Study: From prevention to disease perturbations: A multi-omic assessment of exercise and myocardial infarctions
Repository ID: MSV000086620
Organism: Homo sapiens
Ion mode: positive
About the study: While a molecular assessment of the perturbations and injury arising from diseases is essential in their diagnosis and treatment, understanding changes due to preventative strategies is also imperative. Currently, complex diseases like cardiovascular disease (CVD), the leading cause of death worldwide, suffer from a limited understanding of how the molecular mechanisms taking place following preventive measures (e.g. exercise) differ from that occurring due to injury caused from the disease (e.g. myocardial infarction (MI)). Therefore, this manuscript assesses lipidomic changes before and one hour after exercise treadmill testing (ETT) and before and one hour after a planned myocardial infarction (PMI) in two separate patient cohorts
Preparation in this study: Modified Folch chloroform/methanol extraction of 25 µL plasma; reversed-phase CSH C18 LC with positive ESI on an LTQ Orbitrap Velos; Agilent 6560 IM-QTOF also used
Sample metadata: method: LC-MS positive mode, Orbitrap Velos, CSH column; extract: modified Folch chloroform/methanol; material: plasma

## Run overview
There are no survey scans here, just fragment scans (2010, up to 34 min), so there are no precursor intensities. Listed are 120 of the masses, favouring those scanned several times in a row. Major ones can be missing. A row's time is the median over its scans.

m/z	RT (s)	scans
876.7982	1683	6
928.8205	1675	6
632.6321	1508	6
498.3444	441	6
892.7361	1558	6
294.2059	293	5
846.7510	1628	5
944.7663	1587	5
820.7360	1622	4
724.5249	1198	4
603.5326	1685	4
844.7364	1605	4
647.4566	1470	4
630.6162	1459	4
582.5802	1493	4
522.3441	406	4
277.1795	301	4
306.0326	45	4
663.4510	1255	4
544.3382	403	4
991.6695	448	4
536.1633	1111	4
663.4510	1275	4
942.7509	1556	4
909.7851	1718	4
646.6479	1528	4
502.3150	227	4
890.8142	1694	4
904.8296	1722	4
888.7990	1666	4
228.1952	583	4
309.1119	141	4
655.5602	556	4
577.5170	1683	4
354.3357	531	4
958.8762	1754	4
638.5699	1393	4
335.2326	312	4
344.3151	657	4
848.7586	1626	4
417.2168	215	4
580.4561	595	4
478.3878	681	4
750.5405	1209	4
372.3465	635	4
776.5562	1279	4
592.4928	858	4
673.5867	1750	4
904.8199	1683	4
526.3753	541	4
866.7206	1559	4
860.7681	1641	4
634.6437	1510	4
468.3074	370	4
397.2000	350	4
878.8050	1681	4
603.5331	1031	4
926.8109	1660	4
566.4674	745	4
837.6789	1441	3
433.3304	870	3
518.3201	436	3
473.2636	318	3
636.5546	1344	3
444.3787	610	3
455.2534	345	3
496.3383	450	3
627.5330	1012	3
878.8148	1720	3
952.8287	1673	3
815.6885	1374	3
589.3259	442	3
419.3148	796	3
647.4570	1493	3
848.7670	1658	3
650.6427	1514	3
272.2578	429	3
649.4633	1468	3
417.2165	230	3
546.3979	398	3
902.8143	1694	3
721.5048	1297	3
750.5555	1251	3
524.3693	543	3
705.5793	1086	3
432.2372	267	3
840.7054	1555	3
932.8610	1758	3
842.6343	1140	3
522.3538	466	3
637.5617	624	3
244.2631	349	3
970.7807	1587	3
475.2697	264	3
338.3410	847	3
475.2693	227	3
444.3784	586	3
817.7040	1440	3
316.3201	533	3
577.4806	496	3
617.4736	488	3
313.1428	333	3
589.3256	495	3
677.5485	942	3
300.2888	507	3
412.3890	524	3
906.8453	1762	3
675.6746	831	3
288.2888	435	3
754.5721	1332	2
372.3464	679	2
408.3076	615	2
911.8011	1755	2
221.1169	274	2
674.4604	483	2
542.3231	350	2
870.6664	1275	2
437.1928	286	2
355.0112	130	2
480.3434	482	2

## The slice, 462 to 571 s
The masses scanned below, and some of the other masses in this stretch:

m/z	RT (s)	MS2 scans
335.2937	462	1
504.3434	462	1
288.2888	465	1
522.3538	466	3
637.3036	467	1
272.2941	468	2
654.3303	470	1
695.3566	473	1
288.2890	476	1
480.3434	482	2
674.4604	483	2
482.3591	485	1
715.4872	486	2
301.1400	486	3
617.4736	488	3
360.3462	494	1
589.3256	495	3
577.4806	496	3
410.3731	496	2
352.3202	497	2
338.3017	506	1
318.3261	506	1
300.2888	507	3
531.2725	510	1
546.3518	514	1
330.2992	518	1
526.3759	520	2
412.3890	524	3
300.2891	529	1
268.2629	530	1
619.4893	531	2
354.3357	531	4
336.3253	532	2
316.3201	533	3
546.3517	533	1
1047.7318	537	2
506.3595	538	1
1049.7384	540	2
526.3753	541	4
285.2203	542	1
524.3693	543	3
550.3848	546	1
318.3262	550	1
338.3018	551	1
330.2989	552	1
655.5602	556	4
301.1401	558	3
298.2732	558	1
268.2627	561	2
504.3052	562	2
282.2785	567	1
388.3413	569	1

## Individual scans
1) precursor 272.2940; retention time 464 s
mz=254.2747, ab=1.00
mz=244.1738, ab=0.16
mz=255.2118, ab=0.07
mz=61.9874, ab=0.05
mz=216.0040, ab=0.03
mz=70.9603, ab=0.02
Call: Composition C17H38NO+; not identified further. A better scan would help confirm this.

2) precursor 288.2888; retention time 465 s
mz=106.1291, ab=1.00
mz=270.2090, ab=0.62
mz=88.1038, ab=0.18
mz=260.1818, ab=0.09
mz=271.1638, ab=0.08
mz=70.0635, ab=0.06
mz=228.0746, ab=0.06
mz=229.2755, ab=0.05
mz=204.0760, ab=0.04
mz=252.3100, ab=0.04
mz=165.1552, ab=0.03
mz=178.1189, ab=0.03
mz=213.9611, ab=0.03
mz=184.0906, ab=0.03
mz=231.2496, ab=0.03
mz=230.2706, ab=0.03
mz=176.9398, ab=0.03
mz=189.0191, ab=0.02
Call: Best ion formula, uncertain: C17H38NO2+. Much of the strong signal is not assigned to this ion.

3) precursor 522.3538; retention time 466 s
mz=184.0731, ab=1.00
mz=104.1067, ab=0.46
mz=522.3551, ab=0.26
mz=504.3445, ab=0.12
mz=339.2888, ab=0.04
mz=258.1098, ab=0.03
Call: LPC 18:1, C26H52NO7P, [M+H]+; lysophosphatidylcholine by its class-specific fragments.
Peak assignments:
m/z 104.1067 C5H14NO+
m/z 184.0731 C5H15NO4P+
m/z 504.3445 C26H51NO6P+ (loss of H2O)
m/z 522.3551 C26H53NO7P+ (precursor)

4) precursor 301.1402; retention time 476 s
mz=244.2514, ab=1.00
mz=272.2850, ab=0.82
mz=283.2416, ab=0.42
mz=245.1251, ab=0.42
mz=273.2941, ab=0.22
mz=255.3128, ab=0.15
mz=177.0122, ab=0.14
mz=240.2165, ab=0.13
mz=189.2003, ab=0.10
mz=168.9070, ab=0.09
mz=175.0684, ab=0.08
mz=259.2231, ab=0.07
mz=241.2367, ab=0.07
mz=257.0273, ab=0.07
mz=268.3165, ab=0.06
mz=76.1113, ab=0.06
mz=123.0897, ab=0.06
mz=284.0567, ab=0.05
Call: Composition C16H22NaO4+; not identified further. This ion alone may not settle the call. Much of the strong signal is not assigned to this ion.

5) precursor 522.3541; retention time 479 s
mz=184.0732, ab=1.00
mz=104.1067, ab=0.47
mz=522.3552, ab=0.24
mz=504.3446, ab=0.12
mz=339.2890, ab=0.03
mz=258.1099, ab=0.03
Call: lysophosphatidylcholine; LPC 18:1; C26H52NO7P; [M+H]+. Double-bond position and branching are not determined.
Peak assignments:
m/z 104.1067 C5H14NO+
m/z 184.0732 C5H15NO4P+
m/z 504.3446 C26H51NO6P+ (loss of H2O)
m/z 522.3552 C26H53NO7P+ (precursor)

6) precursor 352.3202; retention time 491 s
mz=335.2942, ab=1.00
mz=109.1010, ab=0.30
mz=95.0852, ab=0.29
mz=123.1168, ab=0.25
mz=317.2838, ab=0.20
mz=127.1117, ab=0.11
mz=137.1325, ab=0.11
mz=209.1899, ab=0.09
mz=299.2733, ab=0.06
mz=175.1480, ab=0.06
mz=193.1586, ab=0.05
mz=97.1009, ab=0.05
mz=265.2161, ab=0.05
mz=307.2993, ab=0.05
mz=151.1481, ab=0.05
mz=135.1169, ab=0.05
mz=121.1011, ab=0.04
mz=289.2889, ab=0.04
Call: Composition C22H42NO2+; not identified further. Confidence 0.99.
Peak assignments:
m/z 95.0852 C7H11+
m/z 97.1009 C7H13+
m/z 109.1010 C8H13+
m/z 121.1011 C9H13+
m/z 123.1168 C9H15+
m/z 127.1117 C8H15O+
m/z 135.1169 C10H15+
m/z 137.1325 C10H17+
m/z 151.1481 C11H19+
m/z 175.1480 C13H19+
m/z 193.1586 C13H21O+
m/z 209.1899 C14H25O+
m/z 265.2161 C17H29O2+ (loss of C5H13N)
m/z 299.2733 C22H35+ (loss of 2 H2O + NH3)
m/z 307.2993 C21H39O+ (loss of CH3NO)
m/z 317.2838 C22H37O+ (loss of H2O + NH3)
m/z 335.2942 C22H39O2+ (loss of NH3)

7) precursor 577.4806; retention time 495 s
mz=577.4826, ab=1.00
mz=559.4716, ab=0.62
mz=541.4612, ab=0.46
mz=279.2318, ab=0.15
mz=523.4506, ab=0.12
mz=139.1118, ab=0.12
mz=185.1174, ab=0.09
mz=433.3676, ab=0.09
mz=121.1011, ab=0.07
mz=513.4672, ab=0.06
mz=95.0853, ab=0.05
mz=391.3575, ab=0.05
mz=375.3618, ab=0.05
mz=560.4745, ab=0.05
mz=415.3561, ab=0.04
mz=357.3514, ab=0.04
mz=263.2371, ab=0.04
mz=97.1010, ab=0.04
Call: Composition C36H65O5+; not identified further. Confidence 0.98.
Peak assignments:
m/z 95.0853 C7H11+
m/z 97.1010 C7H13+
m/z 121.1011 C9H13+
m/z 139.1118 C9H15O+
m/z 185.1174 C10H17O3+
m/z 263.2371 C18H31O+
m/z 279.2318 C18H31O2+
m/z 357.3514 C26H45+
m/z 375.3618 C26H47O+
m/z 391.3575 C26H47O2+
m/z 415.3561 C28H47O2+
m/z 433.3676 C28H49O3+
m/z 513.4672 C35H61O2+ (loss of CH2O2 + H2O)
m/z 523.4506 C36H59O2+ (loss of 3 H2O)
m/z 541.4612 C36H61O3+ (loss of 2 H2O)
m/z 559.4716 C36H63O4+ (loss of H2O)
m/z 577.4826 C36H65O5+ (precursor)

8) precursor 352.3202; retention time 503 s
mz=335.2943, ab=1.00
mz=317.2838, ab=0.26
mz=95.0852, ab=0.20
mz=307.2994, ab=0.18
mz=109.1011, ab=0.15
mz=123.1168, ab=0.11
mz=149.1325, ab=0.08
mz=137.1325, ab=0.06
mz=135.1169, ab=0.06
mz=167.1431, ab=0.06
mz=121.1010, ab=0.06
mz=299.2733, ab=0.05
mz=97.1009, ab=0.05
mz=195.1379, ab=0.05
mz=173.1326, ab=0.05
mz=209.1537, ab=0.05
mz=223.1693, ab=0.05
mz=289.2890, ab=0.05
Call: Composition C22H42NO2+; not identified further. Confidence 0.99.
Peak assignments:
m/z 95.0852 C7H11+
m/z 97.1009 C7H13+
m/z 109.1011 C8H13+
m/z 121.1010 C9H13+
m/z 123.1168 C9H15+
m/z 135.1169 C10H15+
m/z 137.1325 C10H17+
m/z 149.1325 C11H17+
m/z 167.1431 C11H19O+
m/z 173.1326 C13H17+
m/z 195.1379 C12H19O2+
m/z 209.1537 C13H21O2+
m/z 223.1693 C14H23O2+
m/z 289.2890 C21H37+ (loss of CH5NO2)
m/z 299.2733 C22H35+ (loss of 2 H2O + NH3)
m/z 307.2994 C21H39O+ (loss of CH3NO)
m/z 317.2838 C22H37O+ (loss of H2O + NH3)
m/z 335.2943 C22H39O2+ (loss of NH3)

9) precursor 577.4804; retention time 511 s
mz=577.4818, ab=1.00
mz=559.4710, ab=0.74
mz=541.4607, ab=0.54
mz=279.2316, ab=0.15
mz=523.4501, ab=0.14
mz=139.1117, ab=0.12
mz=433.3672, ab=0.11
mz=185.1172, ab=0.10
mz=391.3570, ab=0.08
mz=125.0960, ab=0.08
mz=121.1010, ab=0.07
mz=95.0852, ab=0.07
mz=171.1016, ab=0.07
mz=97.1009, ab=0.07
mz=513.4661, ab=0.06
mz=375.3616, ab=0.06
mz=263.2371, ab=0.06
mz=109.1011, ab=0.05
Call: Composition C36H65O5+; not identified further. Confidence 0.98.
Peak assignments:
m/z 95.0852 C7H11+
m/z 97.1009 C7H13+
m/z 109.1011 C8H13+
m/z 121.1010 C9H13+
m/z 125.0960 C8H13O+
m/z 139.1117 C9H15O+
m/z 171.1016 C9H15O3+
m/z 185.1172 C10H17O3+
m/z 263.2371 C18H31O+
m/z 279.2316 C18H31O2+
m/z 375.3616 C26H47O+
m/z 391.3570 C26H47O2+
m/z 433.3672 C28H49O3+
m/z 513.4661 C35H61O2+ (loss of CH2O2 + H2O)
m/z 523.4501 C36H59O2+ (loss of 3 H2O)
m/z 541.4607 C36H61O3+ (loss of 2 H2O)
m/z 559.4710 C36H63O4+ (loss of H2O)
m/z 577.4818 C36H65O5+ (precursor)

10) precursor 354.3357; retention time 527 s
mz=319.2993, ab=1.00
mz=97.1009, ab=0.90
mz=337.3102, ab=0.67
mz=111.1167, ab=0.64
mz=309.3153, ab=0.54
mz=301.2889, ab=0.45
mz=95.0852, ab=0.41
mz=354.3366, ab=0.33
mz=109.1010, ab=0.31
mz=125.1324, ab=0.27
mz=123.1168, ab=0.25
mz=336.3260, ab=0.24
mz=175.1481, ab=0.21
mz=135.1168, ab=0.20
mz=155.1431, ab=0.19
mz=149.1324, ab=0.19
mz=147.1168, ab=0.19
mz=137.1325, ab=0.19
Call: C22H44NO2+; most likely C22H43NO2 as [M+H]+. No structure assigned. Confidence 0.71.
Peak assignments:
m/z 95.0852 C7H11+
m/z 97.1009 C7H13+
m/z 109.1010 C8H13+
m/z 111.1167 C8H15+
m/z 123.1168 C9H15+
m/z 125.1324 C9H17+
m/z 135.1168 C10H15+
m/z 137.1325 C10H17+
m/z 147.1168 C11H15+
m/z 149.1324 C11H17+
m/z 155.1431 C10H19O+
m/z 175.1481 C13H19+
m/z 301.2889 C22H37+ (loss of 2 H2O + NH3)
m/z 309.3153 C21H41O+ (loss of CH3NO)
m/z 319.2993 C22H39O+ (loss of H2O + NH3)
m/z 336.3260 C22H42NO+ (loss of H2O)
m/z 337.3102 C22H41O2+ (loss of NH3)
m/z 354.3366 C22H44NO2+ (precursor)

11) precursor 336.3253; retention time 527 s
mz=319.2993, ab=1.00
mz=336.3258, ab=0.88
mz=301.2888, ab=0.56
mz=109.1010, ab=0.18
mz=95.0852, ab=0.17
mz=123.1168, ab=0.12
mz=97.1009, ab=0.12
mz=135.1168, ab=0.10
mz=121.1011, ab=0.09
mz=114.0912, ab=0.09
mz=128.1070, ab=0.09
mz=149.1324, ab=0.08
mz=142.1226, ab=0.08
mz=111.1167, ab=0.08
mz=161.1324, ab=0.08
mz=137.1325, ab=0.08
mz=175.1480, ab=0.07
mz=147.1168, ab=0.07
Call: Elutes with scan 10, and together they fit one molecule, C22H43NO2, as [M+H]+ there and [M+H-H2O]+ here. That would make the ion C22H42NO+.
Peak assignments:
m/z 95.0852 C7H11+
m/z 97.1009 C7H13+
m/z 109.1010 C8H13+
m/z 111.1167 C8H15+
m/z 114.0912 C6H12NO+
m/z 121.1011 C9H13+
m/z 123.1168 C9H15+
m/z 128.1070 C7H14NO+
m/z 135.1168 C10H15+
m/z 137.1325 C10H17+
m/z 142.1226 C8H16NO+
m/z 147.1168 C11H15+
m/z 149.1324 C11H17+
m/z 161.1324 C12H17+
m/z 175.1480 C13H19+
m/z 301.2888 C22H37+ (loss of H2O + NH3)
m/z 319.2993 C22H39O+ (loss of NH3)
m/z 336.3258 C22H42NO+ (precursor)

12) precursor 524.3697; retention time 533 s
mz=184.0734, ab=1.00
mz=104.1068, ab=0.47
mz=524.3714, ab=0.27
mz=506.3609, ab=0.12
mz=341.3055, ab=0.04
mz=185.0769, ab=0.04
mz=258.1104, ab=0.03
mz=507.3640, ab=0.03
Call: LPC 18:0, C26H54NO7P, [M+H]+; lysophosphatidylcholine by its class-specific fragments.
Peak assignments:
m/z 104.1068 C5H14NO+
m/z 184.0734 C5H15NO4P+
m/z 341.3055 C21H41O3+
m/z 506.3609 C26H53NO6P+ (loss of H2O)
m/z 524.3714 C26H55NO7P+ (precursor)

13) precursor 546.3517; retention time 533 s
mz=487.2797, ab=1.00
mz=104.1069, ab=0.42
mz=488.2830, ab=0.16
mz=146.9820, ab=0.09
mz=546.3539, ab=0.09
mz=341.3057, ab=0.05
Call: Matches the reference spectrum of LPC 18:0: C26H54NO7P, ion [M+Na]+. The spectrum gives chain length, not branching or attachment site. Class: lysophosphatidylcholine.
Peak assignments:
m/z 104.1069 C5H14NO+
m/z 146.9820 C2H5NaO4P+
m/z 341.3057 C21H41O3+
m/z 487.2797 C23H45NaO7P+ (loss of C3H9N)
m/z 546.3539 C26H54NNaO7P+ (precursor)

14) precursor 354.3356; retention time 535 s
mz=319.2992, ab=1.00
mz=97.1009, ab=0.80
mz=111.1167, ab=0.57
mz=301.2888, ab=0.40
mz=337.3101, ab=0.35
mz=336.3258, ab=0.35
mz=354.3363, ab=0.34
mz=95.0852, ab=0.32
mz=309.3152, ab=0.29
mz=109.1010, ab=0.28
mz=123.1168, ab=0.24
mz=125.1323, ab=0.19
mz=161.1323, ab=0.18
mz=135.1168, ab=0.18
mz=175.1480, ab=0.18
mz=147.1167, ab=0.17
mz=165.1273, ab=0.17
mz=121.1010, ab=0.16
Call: C22H44NO2+; most likely C22H43NO2 as [M+H]+. No structure assigned. Confidence 0.71.
Peak assignments:
m/z 95.0852 C7H11+
m/z 97.1009 C7H13+
m/z 109.1010 C8H13+
m/z 111.1167 C8H15+
m/z 121.1010 C9H13+
m/z 123.1168 C9H15+
m/z 125.1323 C9H17+
m/z 135.1168 C10H15+
m/z 147.1167 C11H15+
m/z 161.1323 C12H17+
m/z 165.1273 C11H17O+
m/z 175.1480 C13H19+
m/z 301.2888 C22H37+ (loss of 2 H2O + NH3)
m/z 309.3152 C21H41O+ (loss of CH3NO)
m/z 319.2992 C22H39O+ (loss of H2O + NH3)
m/z 336.3258 C22H42NO+ (loss of H2O)
m/z 337.3101 C22H41O2+ (loss of NH3)
m/z 354.3363 C22H44NO2+ (precursor)

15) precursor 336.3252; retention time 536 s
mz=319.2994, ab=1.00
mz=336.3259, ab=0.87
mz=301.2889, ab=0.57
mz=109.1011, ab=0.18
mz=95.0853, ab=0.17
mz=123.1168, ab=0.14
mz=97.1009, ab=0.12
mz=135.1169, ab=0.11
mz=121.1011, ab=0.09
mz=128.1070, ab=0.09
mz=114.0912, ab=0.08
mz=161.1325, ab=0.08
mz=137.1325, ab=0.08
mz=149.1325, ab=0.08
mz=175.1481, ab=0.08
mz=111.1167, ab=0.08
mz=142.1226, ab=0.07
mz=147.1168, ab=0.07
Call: Elutes with scan 10, and together they fit one molecule, C22H43NO2, as [M+H]+ there and [M+H-H2O]+ here. So this ion is probably C22H42NO+.
Peak assignments:
m/z 95.0853 C7H11+
m/z 97.1009 C7H13+
m/z 109.1011 C8H13+
m/z 111.1167 C8H15+
m/z 114.0912 C6H12NO+
m/z 121.1011 C9H13+
m/z 123.1168 C9H15+
m/z 128.1070 C7H14NO+
m/z 135.1169 C10H15+
m/z 137.1325 C10H17+
m/z 142.1226 C8H16NO+
m/z 147.1168 C11H15+
m/z 149.1325 C11H17+
m/z 161.1325 C12H17+
m/z 175.1481 C13H19+
m/z 301.2889 C22H37+ (loss of H2O + NH3)
m/z 319.2994 C22H39O+ (loss of NH3)
m/z 336.3259 C22H42NO+ (precursor)

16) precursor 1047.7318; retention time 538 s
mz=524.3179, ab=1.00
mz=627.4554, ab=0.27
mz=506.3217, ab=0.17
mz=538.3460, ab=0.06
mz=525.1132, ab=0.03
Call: Appears at about the same time as scan 13, and the two masses fit one molecule, C26H54NO7P, as [M+Na]+ there and [2M+H]+ here. So this ion is probably C52H109N2O14P2+.

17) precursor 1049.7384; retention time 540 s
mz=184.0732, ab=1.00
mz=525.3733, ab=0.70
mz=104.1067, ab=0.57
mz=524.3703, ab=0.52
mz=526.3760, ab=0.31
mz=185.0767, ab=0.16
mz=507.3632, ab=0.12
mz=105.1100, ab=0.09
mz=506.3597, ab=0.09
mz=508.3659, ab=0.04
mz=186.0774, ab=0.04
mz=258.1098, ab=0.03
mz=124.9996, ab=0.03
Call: Composition C52H109N2O14P2+; not identified further. The selected precursor is its M+2 isotope peak.

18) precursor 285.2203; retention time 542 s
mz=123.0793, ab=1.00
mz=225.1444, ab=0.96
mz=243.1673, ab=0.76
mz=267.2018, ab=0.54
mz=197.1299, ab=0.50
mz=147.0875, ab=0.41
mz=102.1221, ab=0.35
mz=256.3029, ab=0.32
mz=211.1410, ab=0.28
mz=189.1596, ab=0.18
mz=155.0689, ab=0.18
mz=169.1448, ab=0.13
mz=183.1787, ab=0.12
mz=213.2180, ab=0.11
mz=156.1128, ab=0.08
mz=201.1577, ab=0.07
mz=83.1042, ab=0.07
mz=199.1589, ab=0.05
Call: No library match. No formula scored well.

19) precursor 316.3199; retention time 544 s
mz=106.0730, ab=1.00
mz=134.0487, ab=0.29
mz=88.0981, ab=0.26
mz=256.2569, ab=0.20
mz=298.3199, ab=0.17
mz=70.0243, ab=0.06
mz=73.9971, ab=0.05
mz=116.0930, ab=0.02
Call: Best ion formula, uncertain: C19H42NO2+.

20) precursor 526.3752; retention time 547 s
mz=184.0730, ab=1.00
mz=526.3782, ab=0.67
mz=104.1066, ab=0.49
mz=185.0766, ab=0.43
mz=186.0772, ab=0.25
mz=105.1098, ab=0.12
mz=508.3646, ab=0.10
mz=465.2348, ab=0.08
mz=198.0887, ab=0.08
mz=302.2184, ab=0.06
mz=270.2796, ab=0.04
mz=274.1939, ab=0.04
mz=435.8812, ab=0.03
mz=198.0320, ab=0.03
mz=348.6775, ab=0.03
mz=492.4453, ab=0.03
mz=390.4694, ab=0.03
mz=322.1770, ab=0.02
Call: Best ion formula, uncertain: C26H55NO7P+. The selected precursor is its M+2 isotope peak. Confidence 0.75.

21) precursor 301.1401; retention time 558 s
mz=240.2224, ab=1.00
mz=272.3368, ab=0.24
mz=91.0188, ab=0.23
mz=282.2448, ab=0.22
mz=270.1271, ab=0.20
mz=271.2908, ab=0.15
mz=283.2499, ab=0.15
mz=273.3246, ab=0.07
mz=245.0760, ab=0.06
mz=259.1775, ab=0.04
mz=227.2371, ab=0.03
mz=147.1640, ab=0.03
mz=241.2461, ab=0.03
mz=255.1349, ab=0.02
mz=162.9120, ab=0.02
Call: Best ion formula, uncertain: C16H22NaO4+. A better scan would help confirm this. Much of the strong signal is not assigned to this ion.

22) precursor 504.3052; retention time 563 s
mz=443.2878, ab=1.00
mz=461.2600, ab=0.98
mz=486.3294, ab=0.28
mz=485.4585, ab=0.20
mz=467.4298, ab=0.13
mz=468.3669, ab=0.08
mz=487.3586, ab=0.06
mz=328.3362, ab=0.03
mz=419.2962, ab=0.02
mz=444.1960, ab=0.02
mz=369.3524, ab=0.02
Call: Best ion formula, uncertain: C23H48NNaO7P+. A better scan would help confirm this.

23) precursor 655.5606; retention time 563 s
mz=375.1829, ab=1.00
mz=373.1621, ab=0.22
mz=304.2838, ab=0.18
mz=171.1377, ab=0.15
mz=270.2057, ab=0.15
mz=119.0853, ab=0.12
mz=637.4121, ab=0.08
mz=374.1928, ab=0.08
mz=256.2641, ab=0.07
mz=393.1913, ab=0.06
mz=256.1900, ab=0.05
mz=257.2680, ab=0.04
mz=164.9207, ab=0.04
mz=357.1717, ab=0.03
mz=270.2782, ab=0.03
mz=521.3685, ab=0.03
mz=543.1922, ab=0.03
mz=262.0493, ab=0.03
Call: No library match. No formula scored well. Low-mass fragments fit 171.1377 C10H19O2+, 119.0853 C9H11+.

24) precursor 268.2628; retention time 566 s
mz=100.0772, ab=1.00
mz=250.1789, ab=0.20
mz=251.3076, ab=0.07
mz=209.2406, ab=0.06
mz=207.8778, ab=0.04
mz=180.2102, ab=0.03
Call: Best ion formula, uncertain: C17H34NO+. A better scan would help confirm this.

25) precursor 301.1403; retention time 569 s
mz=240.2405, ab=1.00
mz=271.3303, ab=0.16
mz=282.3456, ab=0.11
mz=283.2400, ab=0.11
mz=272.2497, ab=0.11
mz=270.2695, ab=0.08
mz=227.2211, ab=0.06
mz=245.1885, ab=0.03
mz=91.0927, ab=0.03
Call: Composition C16H22NaO4+; not identified further. A better scan would help confirm this. Much of the strong signal is not assigned to this ion.

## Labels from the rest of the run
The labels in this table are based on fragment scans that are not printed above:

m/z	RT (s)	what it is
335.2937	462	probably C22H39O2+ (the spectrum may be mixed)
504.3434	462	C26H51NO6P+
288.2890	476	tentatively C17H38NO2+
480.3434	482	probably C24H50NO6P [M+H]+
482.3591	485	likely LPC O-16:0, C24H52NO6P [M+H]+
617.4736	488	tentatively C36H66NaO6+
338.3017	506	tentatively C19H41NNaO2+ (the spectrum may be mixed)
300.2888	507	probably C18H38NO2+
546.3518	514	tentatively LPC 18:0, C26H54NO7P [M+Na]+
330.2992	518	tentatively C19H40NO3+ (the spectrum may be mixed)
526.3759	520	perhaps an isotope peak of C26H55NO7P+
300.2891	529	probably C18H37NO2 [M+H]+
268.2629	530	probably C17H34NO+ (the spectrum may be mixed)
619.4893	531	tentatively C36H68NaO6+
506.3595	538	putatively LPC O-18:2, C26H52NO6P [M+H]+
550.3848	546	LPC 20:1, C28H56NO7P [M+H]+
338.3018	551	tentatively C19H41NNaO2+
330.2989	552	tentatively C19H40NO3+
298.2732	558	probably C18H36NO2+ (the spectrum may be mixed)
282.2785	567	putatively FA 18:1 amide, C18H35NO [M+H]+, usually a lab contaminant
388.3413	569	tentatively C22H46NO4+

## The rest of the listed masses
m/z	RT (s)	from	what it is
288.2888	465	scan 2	tentatively C17H38NO2+ (the spectrum may be mixed)
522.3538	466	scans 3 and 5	LPC 18:1, C26H52NO7P [M+H]+
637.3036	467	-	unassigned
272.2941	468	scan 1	probably C17H38NO+
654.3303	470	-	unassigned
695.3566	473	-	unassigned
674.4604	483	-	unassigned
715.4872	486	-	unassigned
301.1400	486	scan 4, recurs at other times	probably C16H22NaO4+ (the spectrum may be mixed) (perhaps background, or a peak's tail)
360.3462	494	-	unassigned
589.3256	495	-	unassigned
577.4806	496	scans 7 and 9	C36H65O5+
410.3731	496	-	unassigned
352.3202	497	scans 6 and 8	C22H42NO2+
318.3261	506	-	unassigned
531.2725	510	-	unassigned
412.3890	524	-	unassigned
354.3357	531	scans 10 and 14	probably C22H43NO2 [M+H]+
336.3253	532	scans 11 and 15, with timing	probably [M+H-H2O]+ of the molecule that gives 354.3357 (C22H43NO2)
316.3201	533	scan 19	tentatively C19H42NO2+
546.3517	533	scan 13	putatively LPC 18:0, C26H54NO7P [M+Na]+
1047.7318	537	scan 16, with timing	probably [2M+H]+ of the molecule that gives 546.3517 (putatively LPC 18:0)
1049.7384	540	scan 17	perhaps an isotope peak of C52H109N2O14P2+
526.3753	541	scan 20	perhaps an isotope peak of C26H55NO7P+
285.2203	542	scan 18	unassigned
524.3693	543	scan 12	LPC 18:0, C26H54NO7P [M+H]+
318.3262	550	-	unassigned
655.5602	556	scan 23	unassigned
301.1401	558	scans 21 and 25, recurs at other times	tentatively C16H22NaO4+ (the spectrum may be mixed) (perhaps background, or a peak's tail)
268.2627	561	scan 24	tentatively C17H34NO+
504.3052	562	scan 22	tentatively C23H48NNaO7P+

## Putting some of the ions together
- At 531 s, 2 masses probably come from one molecule, C22H43NO2: 354.3357 [M+H]+ and 336.3253 [M+H-H2O]+.
- At 533 s, 2 masses probably come from one molecule, putatively LPC 18:0 (C26H54NO7P): 546.3517 [M+Na]+ and 1047.7318 [2M+H]+.